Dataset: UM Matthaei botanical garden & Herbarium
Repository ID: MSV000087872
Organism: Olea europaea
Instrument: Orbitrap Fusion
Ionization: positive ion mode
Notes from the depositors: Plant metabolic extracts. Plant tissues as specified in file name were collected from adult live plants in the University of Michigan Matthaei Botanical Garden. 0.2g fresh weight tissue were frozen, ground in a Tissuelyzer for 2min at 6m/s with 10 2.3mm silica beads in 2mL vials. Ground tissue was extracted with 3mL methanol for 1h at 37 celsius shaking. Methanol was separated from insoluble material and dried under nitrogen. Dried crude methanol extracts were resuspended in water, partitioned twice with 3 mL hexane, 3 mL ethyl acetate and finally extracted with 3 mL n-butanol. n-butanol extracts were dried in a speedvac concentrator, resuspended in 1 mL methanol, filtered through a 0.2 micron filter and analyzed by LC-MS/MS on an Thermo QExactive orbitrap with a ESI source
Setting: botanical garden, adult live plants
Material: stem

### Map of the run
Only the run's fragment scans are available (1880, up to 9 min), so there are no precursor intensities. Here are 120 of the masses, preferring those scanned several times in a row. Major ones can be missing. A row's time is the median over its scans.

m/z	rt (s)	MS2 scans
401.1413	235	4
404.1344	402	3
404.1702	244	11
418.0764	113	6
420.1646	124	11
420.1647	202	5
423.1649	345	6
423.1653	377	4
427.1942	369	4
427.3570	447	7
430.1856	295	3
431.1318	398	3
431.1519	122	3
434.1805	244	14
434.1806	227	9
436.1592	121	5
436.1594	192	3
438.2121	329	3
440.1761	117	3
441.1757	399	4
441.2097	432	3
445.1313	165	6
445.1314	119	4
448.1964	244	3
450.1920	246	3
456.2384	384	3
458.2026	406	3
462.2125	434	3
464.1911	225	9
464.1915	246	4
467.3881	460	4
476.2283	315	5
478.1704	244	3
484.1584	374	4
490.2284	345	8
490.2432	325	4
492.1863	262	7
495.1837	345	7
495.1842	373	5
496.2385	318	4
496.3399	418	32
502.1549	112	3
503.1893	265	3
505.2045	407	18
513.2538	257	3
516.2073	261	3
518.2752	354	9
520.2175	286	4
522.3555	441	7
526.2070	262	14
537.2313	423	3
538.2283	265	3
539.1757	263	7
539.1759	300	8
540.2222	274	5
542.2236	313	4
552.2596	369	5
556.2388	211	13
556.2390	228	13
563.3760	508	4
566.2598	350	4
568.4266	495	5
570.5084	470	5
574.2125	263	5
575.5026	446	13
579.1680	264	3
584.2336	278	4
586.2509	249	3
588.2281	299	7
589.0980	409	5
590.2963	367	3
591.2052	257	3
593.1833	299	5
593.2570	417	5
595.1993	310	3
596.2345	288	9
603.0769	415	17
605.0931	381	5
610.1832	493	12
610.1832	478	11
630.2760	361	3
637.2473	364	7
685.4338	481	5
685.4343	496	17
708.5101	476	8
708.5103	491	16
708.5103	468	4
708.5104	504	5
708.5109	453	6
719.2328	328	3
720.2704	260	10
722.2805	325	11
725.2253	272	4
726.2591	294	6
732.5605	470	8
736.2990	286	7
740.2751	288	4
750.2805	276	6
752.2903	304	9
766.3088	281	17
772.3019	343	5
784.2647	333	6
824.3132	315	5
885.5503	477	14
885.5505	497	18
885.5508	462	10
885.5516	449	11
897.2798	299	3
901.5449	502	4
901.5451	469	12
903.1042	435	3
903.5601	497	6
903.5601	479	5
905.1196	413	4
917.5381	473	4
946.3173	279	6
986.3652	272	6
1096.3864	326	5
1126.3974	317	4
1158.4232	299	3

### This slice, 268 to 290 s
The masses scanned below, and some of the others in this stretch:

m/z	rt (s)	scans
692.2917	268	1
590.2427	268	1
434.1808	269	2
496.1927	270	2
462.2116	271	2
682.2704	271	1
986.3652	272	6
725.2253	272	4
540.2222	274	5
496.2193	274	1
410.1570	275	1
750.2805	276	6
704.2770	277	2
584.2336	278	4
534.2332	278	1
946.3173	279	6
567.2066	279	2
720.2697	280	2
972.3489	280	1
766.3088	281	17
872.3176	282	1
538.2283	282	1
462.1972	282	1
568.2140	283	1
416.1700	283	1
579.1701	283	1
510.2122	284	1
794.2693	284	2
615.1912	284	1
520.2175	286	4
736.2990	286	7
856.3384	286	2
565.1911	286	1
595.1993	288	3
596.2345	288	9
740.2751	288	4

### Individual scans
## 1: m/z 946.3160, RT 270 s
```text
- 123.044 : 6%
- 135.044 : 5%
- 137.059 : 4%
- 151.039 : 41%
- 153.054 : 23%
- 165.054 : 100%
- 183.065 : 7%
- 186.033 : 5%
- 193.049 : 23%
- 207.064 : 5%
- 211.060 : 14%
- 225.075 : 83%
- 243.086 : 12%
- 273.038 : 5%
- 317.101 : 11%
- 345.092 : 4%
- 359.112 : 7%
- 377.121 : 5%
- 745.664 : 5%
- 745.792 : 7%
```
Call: Ion formula probably C41H56NO24+. This scan alone may not settle the call.
Assigned peaks: 123.044 C7H7O2+; 135.044 C8H7O2+; 151.039 C8H7O3+; 153.054 C8H9O3+; 165.054 C9H9O3+; 183.065 C9H11O4+; 193.049 C10H9O4+; 207.064 C11H11O4+; 211.060 C10H11O5+; 225.075 C11H13O5+; 243.086 C11H15O6+; 273.038 C14H9O6+; 317.101 C17H17O6+; 359.112 C19H19O7+

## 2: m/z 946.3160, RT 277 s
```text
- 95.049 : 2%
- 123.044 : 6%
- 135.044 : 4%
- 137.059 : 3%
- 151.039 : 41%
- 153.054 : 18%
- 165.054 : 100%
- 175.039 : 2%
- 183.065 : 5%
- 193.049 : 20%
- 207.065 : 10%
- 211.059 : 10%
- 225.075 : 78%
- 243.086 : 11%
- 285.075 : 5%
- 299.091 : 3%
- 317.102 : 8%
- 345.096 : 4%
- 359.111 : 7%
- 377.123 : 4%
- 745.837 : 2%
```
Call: Ion C41H56NO24+, likely [M+NH4]+ of C41H52O24; structure open. This scan alone may not settle the call.
Assigned peaks: 123.044 C7H7O2+; 151.039 C8H7O3+; 153.054 C8H9O3+; 165.054 C9H9O3+; 183.065 C9H11O4+; 193.049 C10H9O4+; 207.065 C11H11O4+; 211.059 C10H11O5+; 225.075 C11H13O5+; 243.086 C11H15O6+; 285.075 C16H13O5+; 317.102 C17H17O6+; 359.111 C19H19O7+

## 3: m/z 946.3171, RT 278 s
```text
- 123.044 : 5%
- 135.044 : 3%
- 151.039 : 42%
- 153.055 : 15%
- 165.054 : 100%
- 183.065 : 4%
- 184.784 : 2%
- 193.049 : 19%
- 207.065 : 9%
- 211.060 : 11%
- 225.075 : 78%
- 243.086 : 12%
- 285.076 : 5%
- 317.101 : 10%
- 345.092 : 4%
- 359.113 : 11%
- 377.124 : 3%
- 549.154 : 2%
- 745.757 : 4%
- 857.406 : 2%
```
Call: Ion C41H56NO24+, likely [M+NH4]+ of C41H52O24; structure open. This scan alone may not settle the call.
Assigned peaks: 123.044 C7H7O2+; 151.039 C8H7O3+; 153.055 C8H9O3+; 165.054 C9H9O3+; 183.065 C9H11O4+; 193.049 C10H9O4+; 207.065 C11H11O4+; 211.060 C10H11O5+; 225.075 C11H13O5+; 243.086 C11H15O6+; 285.076 C16H13O5+; 317.101 C17H17O6+; 359.113 C19H19O7+

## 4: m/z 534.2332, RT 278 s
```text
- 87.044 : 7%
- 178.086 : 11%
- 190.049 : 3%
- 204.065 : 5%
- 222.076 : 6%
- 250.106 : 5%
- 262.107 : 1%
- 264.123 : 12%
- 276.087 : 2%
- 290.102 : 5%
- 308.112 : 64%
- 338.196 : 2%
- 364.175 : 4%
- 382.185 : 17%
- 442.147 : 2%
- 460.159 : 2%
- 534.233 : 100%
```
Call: Formula only (level 4): ion C27H36NO10+; adduct uncertain.
Assigned peaks: 87.044 C4H7O2+; 178.086 C10H12NO2+; 190.049 C10H8NO3+; 204.065 C11H10NO3+; 222.076 C11H12NO4+; 250.106 C13H16NO4+; 264.123 C14H18NO4+; 290.102 C15H16NO5+; 308.112 C15H18NO6+; 364.175 C19H26NO6+; 382.185 C19H28NO7+; 534.233 precursor

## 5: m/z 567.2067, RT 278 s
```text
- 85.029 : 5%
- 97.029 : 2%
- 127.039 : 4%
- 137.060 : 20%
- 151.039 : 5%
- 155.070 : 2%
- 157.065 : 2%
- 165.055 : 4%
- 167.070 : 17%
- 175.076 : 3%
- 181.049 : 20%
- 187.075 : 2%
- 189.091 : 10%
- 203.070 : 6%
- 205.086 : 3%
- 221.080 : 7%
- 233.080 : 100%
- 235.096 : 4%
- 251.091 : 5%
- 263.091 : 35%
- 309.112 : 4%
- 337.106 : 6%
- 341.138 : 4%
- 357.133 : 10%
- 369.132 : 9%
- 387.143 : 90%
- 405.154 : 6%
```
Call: Composition C27H35O13+; not identified further. Likely class: Lignan glycosides.
Assigned peaks: 85.029 C4H5O2+; 137.060 C8H9O2+; 151.039 C8H7O3+; 167.070 C9H11O3+; 181.049 C9H9O4+; 189.091 C12H13O2+; 203.070 C12H11O3+; 221.080 C12H13O4+; 233.080 C13H13O4+; 251.091 C13H15O5+; 263.091 C14H15O5+; 357.133 C20H21O6+; 369.132 C21H21O6+; 387.143 C21H23O7+; 405.154 C21H25O8+

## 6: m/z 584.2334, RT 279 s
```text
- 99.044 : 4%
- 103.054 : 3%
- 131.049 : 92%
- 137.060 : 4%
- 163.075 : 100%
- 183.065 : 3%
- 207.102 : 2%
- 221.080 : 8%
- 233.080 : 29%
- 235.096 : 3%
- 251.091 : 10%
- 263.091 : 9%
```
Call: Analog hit: 8-Hydroxypinoresinol 4'-glucoside | COc1cc(C2OCC3C(c4ccc(OC5OC(CO)C(O)C(O)C5O)c(OC)c4)OCC23O)ccc1O | [M+NH4]+ | delta +30.0106 | +CH2O. Likely C27H34O13, observed as [M+NH4]+. The scaffold is a hypothesis.
Assigned peaks: 103.054 C8H7+; 131.049 C9H7O+; 137.060 C8H9O2+; 163.075 C10H11O2+; 183.065 C9H11O4+; 221.080 C12H13O4+; 233.080 C13H13O4+; 235.096 C13H15O4+; 251.091 C13H15O5+; 263.091 C14H15O5+

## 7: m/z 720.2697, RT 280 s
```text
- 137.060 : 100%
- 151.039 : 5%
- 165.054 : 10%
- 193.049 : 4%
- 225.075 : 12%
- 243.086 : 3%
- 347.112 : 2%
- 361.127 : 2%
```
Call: Tentatively CC=C1C(OC2OC(CO)C(O)C(O)C2O)OC=C(C(=O)OC)C1CC(=O)OCCc1ccc(O)c(OC2OC(CO)C(O)C(O)C2O)c1 or a related isomer (C31H42O18, [M+NH4]+). Likely class: Prenol lipids.
Assigned peaks: 137.060 C8H9O2+; 151.039 C8H7O3+; 165.054 C9H9O3+; 225.075 C11H13O5+
Ranked candidates for C31H42O18 [M+NH4]+: CC=C1C(OC2OC(CO)C(O)C(O)C2O)OC=C(C(=O)OC)C1CC(=O)OCCc1ccc(O)c(OC2OC(CO)C(O)C(O)C2O)c1 (27%); CC=C1C(OC2OC(CO)C(O)C(O)C2O)OC=C(C(=O)OC)C1CC(=O)OCCc1ccc(OC2OC(CO)C(O)C(O)C2O)c(O)c1 (13%); not listed (60%)

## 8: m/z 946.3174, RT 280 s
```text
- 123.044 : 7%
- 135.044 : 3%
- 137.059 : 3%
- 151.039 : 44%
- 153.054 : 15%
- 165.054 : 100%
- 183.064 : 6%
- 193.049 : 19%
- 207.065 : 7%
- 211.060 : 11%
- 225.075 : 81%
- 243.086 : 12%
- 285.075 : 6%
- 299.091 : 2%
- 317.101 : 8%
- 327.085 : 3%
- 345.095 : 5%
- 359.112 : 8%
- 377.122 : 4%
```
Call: Ion C41H56NO24+, likely [M+NH4]+ of C41H52O24; structure open. This scan alone may not settle the call.
Assigned peaks: 123.044 C7H7O2+; 151.039 C8H7O3+; 153.054 C8H9O3+; 165.054 C9H9O3+; 183.064 C9H11O4+; 193.049 C10H9O4+; 207.065 C11H11O4+; 211.060 C10H11O5+; 225.075 C11H13O5+; 243.086 C11H15O6+; 285.075 C16H13O5+; 317.101 C17H17O6+; 345.095 C18H17O7+; 359.112 C19H19O7+

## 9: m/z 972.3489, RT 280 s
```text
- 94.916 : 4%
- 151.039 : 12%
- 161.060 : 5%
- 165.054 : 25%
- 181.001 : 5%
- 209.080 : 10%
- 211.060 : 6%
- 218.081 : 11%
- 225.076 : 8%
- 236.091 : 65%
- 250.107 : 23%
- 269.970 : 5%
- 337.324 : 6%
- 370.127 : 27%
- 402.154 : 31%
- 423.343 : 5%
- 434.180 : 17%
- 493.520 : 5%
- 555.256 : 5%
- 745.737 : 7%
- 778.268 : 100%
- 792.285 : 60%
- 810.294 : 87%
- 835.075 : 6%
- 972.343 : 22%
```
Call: Neutral losses: C6H10O5 to 810.294, C6H12O6 to 792.285.

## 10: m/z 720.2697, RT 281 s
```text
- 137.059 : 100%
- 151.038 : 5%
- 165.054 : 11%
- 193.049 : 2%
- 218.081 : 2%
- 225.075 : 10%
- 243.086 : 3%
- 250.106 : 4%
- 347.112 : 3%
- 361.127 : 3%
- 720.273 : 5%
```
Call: Tentatively CC=C1C(OC2OC(CO)C(O)C(O)C2O)OC=C(C(=O)OC)C1CC(=O)OCCc1ccc(O)c(OC2OC(CO)C(O)C(O)C2O)c1 or a related isomer (C31H42O18, [M+NH4]+). Likely class: Prenol lipids.
Assigned peaks: 137.059 C8H9O2+; 151.038 C8H7O3+; 165.054 C9H9O3+; 225.075 C11H13O5+; 250.106 C13H16NO4+; 720.273 precursor
Ranked candidates for C31H42O18 [M+NH4]+: CC=C1C(OC2OC(CO)C(O)C(O)C2O)OC=C(C(=O)OC)C1CC(=O)OCCc1ccc(O)c(OC2OC(CO)C(O)C(O)C2O)c1 (27%); CC=C1C(OC2OC(CO)C(O)C(O)C2O)OC=C(C(=O)OC)C1CC(=O)OCCc1ccc(OC2OC(CO)C(O)C(O)C2O)c(O)c1 (13%); not listed (60%)

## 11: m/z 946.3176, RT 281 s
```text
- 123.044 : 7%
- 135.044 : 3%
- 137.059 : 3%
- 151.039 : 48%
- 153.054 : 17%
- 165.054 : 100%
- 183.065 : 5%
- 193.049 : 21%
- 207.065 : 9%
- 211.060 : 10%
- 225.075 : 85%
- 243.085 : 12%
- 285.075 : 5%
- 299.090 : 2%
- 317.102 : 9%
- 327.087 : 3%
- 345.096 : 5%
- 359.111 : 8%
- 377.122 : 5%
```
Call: Ion C41H56NO24+, likely [M+NH4]+ of C41H52O24; structure open. This scan alone may not settle the call.
Assigned peaks: 123.044 C7H7O2+; 151.039 C8H7O3+; 153.054 C8H9O3+; 165.054 C9H9O3+; 183.065 C9H11O4+; 193.049 C10H9O4+; 207.065 C11H11O4+; 211.060 C10H11O5+; 225.075 C11H13O5+; 243.085 C11H15O6+; 285.075 C16H13O5+; 317.102 C17H17O6+; 345.096 C18H17O7+; 359.111 C19H19O7+; 377.122 C19H21O8+

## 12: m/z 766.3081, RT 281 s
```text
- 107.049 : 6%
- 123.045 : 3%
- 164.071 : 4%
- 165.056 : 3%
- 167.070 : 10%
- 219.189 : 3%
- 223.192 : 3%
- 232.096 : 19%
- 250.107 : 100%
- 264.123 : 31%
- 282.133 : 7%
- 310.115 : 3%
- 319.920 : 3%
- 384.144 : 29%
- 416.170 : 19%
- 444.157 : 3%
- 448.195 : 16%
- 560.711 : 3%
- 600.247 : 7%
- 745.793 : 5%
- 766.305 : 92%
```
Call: By mass alone: 167.070 C9H11O3+, 107.049 C7H7O+.

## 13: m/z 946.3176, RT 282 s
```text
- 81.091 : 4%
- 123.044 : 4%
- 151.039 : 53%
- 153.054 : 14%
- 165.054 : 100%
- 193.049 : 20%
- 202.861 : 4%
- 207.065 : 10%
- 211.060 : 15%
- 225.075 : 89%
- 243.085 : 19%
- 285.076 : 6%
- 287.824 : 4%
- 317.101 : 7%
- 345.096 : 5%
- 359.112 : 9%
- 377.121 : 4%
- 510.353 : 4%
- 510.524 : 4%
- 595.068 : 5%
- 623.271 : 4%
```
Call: Ion C41H56NO24+, likely [M+NH4]+ of C41H52O24; structure open. This scan alone may not settle the call.
Assigned peaks: 123.044 C7H7O2+; 151.039 C8H7O3+; 153.054 C8H9O3+; 165.054 C9H9O3+; 193.049 C10H9O4+; 207.065 C11H11O4+; 211.060 C10H11O5+; 225.075 C11H13O5+; 243.085 C11H15O6+; 285.076 C16H13O5+; 317.101 C17H17O6+; 345.096 C18H17O7+; 359.112 C19H19O7+; 623.271 C31H43O13+

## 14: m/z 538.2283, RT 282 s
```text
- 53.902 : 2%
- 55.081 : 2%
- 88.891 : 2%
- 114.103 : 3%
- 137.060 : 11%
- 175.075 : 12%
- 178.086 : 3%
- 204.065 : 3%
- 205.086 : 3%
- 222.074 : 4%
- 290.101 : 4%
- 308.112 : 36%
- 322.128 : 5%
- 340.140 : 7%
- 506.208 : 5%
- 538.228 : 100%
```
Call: Composition C26H36NO11+; not identified further. Likely class: 2-arylbenzofuran flavonoids. This scan alone may not settle the call.
Assigned peaks: 137.060 C8H9O2+; 175.075 C11H11O2+; 178.086 C10H12NO2+; 204.065 C11H10NO3+; 205.086 C12H13O3+; 290.101 C15H16NO5+; 308.112 C15H18NO6+; 322.128 C16H20NO6+; 340.140 C16H22NO7+; 538.228 precursor

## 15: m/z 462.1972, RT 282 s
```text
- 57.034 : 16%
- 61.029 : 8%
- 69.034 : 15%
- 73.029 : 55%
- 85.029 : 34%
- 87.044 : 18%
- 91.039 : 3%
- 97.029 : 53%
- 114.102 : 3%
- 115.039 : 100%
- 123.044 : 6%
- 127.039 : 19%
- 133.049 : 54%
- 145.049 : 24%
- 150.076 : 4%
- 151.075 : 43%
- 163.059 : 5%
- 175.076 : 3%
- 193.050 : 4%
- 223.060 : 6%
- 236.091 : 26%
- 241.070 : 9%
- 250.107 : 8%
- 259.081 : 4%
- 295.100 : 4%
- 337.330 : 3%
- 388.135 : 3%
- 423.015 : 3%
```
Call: Composition C20H32NO11+; not identified further. Likely class: Organooxygen compounds.
Assigned peaks: 57.034 C3H5O+; 61.029 C2H5O2+; 69.034 C4H5O+; 73.029 C3H5O2+; 85.029 C4H5O2+; 87.044 C4H7O2+; 97.029 C5H5O2+; 115.039 C5H7O3+; 123.044 C7H7O2+; 127.039 C6H7O3+; 133.049 C5H9O4+; 145.049 C6H9O4+; 151.075 C9H11O2+; 163.059 C6H11O5+; 223.060 C11H11O5+; 236.091 C12H14NO4+; 241.070 C11H13O6+; 250.107 C13H16NO4+; 259.081 C11H15O7+

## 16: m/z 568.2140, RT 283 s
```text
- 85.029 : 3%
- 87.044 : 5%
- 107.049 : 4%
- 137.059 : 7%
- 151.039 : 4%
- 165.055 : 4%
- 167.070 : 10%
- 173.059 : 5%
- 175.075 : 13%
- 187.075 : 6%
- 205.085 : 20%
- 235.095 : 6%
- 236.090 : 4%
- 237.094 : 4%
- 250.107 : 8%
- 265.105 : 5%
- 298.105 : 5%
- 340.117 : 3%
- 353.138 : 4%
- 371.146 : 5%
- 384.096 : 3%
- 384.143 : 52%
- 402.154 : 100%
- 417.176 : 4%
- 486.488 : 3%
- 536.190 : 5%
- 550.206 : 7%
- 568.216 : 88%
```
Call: By mass alone: 87.044 C4H7O2+. Ranked ion formulas (unconfirmed): C28H35NNaO10+, score 0.25.

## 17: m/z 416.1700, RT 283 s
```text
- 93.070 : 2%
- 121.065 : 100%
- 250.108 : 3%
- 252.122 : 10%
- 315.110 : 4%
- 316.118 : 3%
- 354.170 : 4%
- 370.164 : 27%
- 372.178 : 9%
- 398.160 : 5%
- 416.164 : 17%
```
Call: Ion formula probably C22H26NO7+. Likely class: Carboxylic acids and derivatives.
Assigned peaks: 121.065 C8H9O+; 252.122 C13H18NO4+; 354.170 C21H24NO4+ loss of CH2O3; 370.164 C21H24NO5+ loss of CH2O2; 398.160 C22H24NO6+ loss of H2O

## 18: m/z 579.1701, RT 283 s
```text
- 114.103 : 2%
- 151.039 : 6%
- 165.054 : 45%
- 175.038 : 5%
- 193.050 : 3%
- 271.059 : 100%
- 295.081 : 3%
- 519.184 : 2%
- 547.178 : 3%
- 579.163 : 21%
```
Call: Tentatively Rhoifolin, CC1OC(OC2C(Oc3cc(O)c4c(=O)cc(-c5ccc(O)cc5)oc4c3)OC(CO)C(O)C2O)C(O)C(O)C1O or a related isomer (C27H30O14, [M+H]+). Likely class: Flavonoids.
Assigned peaks: 151.039 C8H7O3+; 165.054 C9H9O3+; 175.038 C10H7O3+; 271.059 C15H11O5+
Ranked candidates: Rhoifolin, CC1OC(OC2C(Oc3cc(O)c4c(=O)cc(-c5ccc(O)cc5)oc4c3)OC(CO)C(O)C2O)C(O)C(O)C1O as [M+H]+ (44%); pelargonidin-3-O-rutinoside, CC1OC(OCC2OC(Oc3cc4c(O)cc(O)cc4[o+]c3-c3ccc(O)cc3)C(O)C(O)C2O)C(O)C(O)C1O as [M]+ (5%); not listed (51%)

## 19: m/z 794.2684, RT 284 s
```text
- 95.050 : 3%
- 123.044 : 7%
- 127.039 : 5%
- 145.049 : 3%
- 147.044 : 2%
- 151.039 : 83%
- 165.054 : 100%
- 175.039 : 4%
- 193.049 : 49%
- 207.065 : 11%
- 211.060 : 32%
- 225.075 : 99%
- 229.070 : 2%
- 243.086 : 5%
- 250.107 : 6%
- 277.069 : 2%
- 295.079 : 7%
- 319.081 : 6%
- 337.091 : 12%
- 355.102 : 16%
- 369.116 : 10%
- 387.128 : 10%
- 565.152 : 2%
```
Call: Ion C33H48NO21+, likely [M+NH4]+ of C33H44O21; structure open.
Assigned peaks: 123.044 C7H7O2+; 127.039 C6H7O3+; 151.039 C8H7O3+; 165.054 C9H9O3+; 175.039 C10H7O3+; 193.049 C10H9O4+; 207.065 C11H11O4+; 211.060 C10H11O5+; 225.075 C11H13O5+; 243.086 C11H15O6+; 250.107 C13H16NO4+; 319.081 C16H15O7+; 337.091 C16H17O8+; 355.102 C16H19O9+; 369.116 C17H21O9+; 387.128 C17H23O10+

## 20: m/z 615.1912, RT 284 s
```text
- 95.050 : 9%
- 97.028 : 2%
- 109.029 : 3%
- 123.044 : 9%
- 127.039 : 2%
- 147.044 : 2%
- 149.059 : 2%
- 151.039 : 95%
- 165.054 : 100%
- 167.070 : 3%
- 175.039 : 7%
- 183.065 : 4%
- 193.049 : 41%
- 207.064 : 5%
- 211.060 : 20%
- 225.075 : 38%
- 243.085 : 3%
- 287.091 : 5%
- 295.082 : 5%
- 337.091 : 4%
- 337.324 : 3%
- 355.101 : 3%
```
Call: Ion C27H35O16+, likely [M+H]+ of C27H34O16; structure open.
Assigned peaks: 95.050 C6H7O+; 123.044 C7H7O2+; 151.039 C8H7O3+; 165.054 C9H9O3+; 175.039 C10H7O3+; 193.049 C10H9O4+; 207.064 C11H11O4+; 211.060 C10H11O5+; 225.075 C11H13O5+; 287.091 C16H15O5+; 295.082 C14H15O7+

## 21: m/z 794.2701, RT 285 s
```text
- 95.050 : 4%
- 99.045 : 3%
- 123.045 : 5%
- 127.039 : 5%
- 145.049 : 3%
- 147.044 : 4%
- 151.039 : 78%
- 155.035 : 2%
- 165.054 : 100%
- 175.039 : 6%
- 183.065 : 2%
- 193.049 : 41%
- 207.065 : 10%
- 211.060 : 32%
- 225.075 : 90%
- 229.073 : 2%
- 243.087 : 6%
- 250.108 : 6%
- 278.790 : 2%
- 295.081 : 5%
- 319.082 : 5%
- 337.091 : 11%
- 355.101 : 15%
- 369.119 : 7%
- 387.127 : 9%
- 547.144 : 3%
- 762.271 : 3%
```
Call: Ion C33H48NO21+, likely [M+NH4]+ of C33H44O21; structure open.
Assigned peaks: 123.045 C7H7O2+; 127.039 C6H7O3+; 151.039 C8H7O3+; 165.054 C9H9O3+; 175.039 C10H7O3+; 193.049 C10H9O4+; 207.065 C11H11O4+; 211.060 C10H11O5+; 225.075 C11H13O5+; 295.081 C14H15O7+; 319.082 C16H15O7+; 337.091 C16H17O8+; 355.101 C16H19O9+; 387.127 C17H23O10+

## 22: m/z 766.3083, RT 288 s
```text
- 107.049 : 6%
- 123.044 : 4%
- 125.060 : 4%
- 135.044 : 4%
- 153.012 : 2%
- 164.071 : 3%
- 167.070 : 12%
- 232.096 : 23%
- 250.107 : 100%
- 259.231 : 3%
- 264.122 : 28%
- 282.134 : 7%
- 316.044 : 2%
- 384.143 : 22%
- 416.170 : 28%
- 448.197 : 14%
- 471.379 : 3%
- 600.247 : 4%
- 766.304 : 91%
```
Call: By mass alone: 167.070 C9H11O3+, 107.049 C7H7O+.

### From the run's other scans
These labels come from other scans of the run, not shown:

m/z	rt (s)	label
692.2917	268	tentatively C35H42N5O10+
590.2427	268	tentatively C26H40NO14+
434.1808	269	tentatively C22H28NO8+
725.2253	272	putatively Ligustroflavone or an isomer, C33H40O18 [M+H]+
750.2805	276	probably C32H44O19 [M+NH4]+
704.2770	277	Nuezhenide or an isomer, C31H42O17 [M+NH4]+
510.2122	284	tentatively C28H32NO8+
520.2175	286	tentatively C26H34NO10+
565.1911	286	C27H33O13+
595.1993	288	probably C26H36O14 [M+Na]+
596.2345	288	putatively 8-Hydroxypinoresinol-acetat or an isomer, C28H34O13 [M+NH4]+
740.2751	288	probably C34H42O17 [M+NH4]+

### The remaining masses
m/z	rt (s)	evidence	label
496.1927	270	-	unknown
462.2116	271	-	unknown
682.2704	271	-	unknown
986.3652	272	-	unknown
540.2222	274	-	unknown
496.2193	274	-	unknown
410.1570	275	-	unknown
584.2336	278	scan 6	probably C27H34O13 [M+NH4]+
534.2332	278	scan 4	C27H36NO10+
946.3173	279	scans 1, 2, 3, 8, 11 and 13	probably C41H52O24 [M+NH4]+
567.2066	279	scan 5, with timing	probably [M+H]+ of the molecule that gives 584.2336 (C27H34O13)
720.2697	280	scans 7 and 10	tentatively CC=C1C(OC2OC(CO)C(O)C(O)C2O)OC=C(C(=O)OC)C1CC(=O)OCCc1ccc(O)c(OC2OC(CO)C(O)C(O)C2O)c1 or an isomer, C31H42O18 [M+NH4]+
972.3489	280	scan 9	unknown
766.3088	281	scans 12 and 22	unknown
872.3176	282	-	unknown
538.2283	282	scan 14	probably C26H36NO11+
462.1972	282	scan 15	C20H32NO11+
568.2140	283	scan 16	unknown
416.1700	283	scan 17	tentatively C22H26NO7+
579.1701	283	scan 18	tentatively Rhoifolin or an isomer, C27H30O14 [M+H]+
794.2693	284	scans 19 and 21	probably C33H44O21 [M+NH4]+
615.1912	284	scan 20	probably C27H34O16 [M+H]+
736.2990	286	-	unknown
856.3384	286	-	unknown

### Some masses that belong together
- At 278 s, 2 masses probably come from one molecule, C27H34O13: 584.2336 [M+NH4]+ and 567.2066 [M+H]+.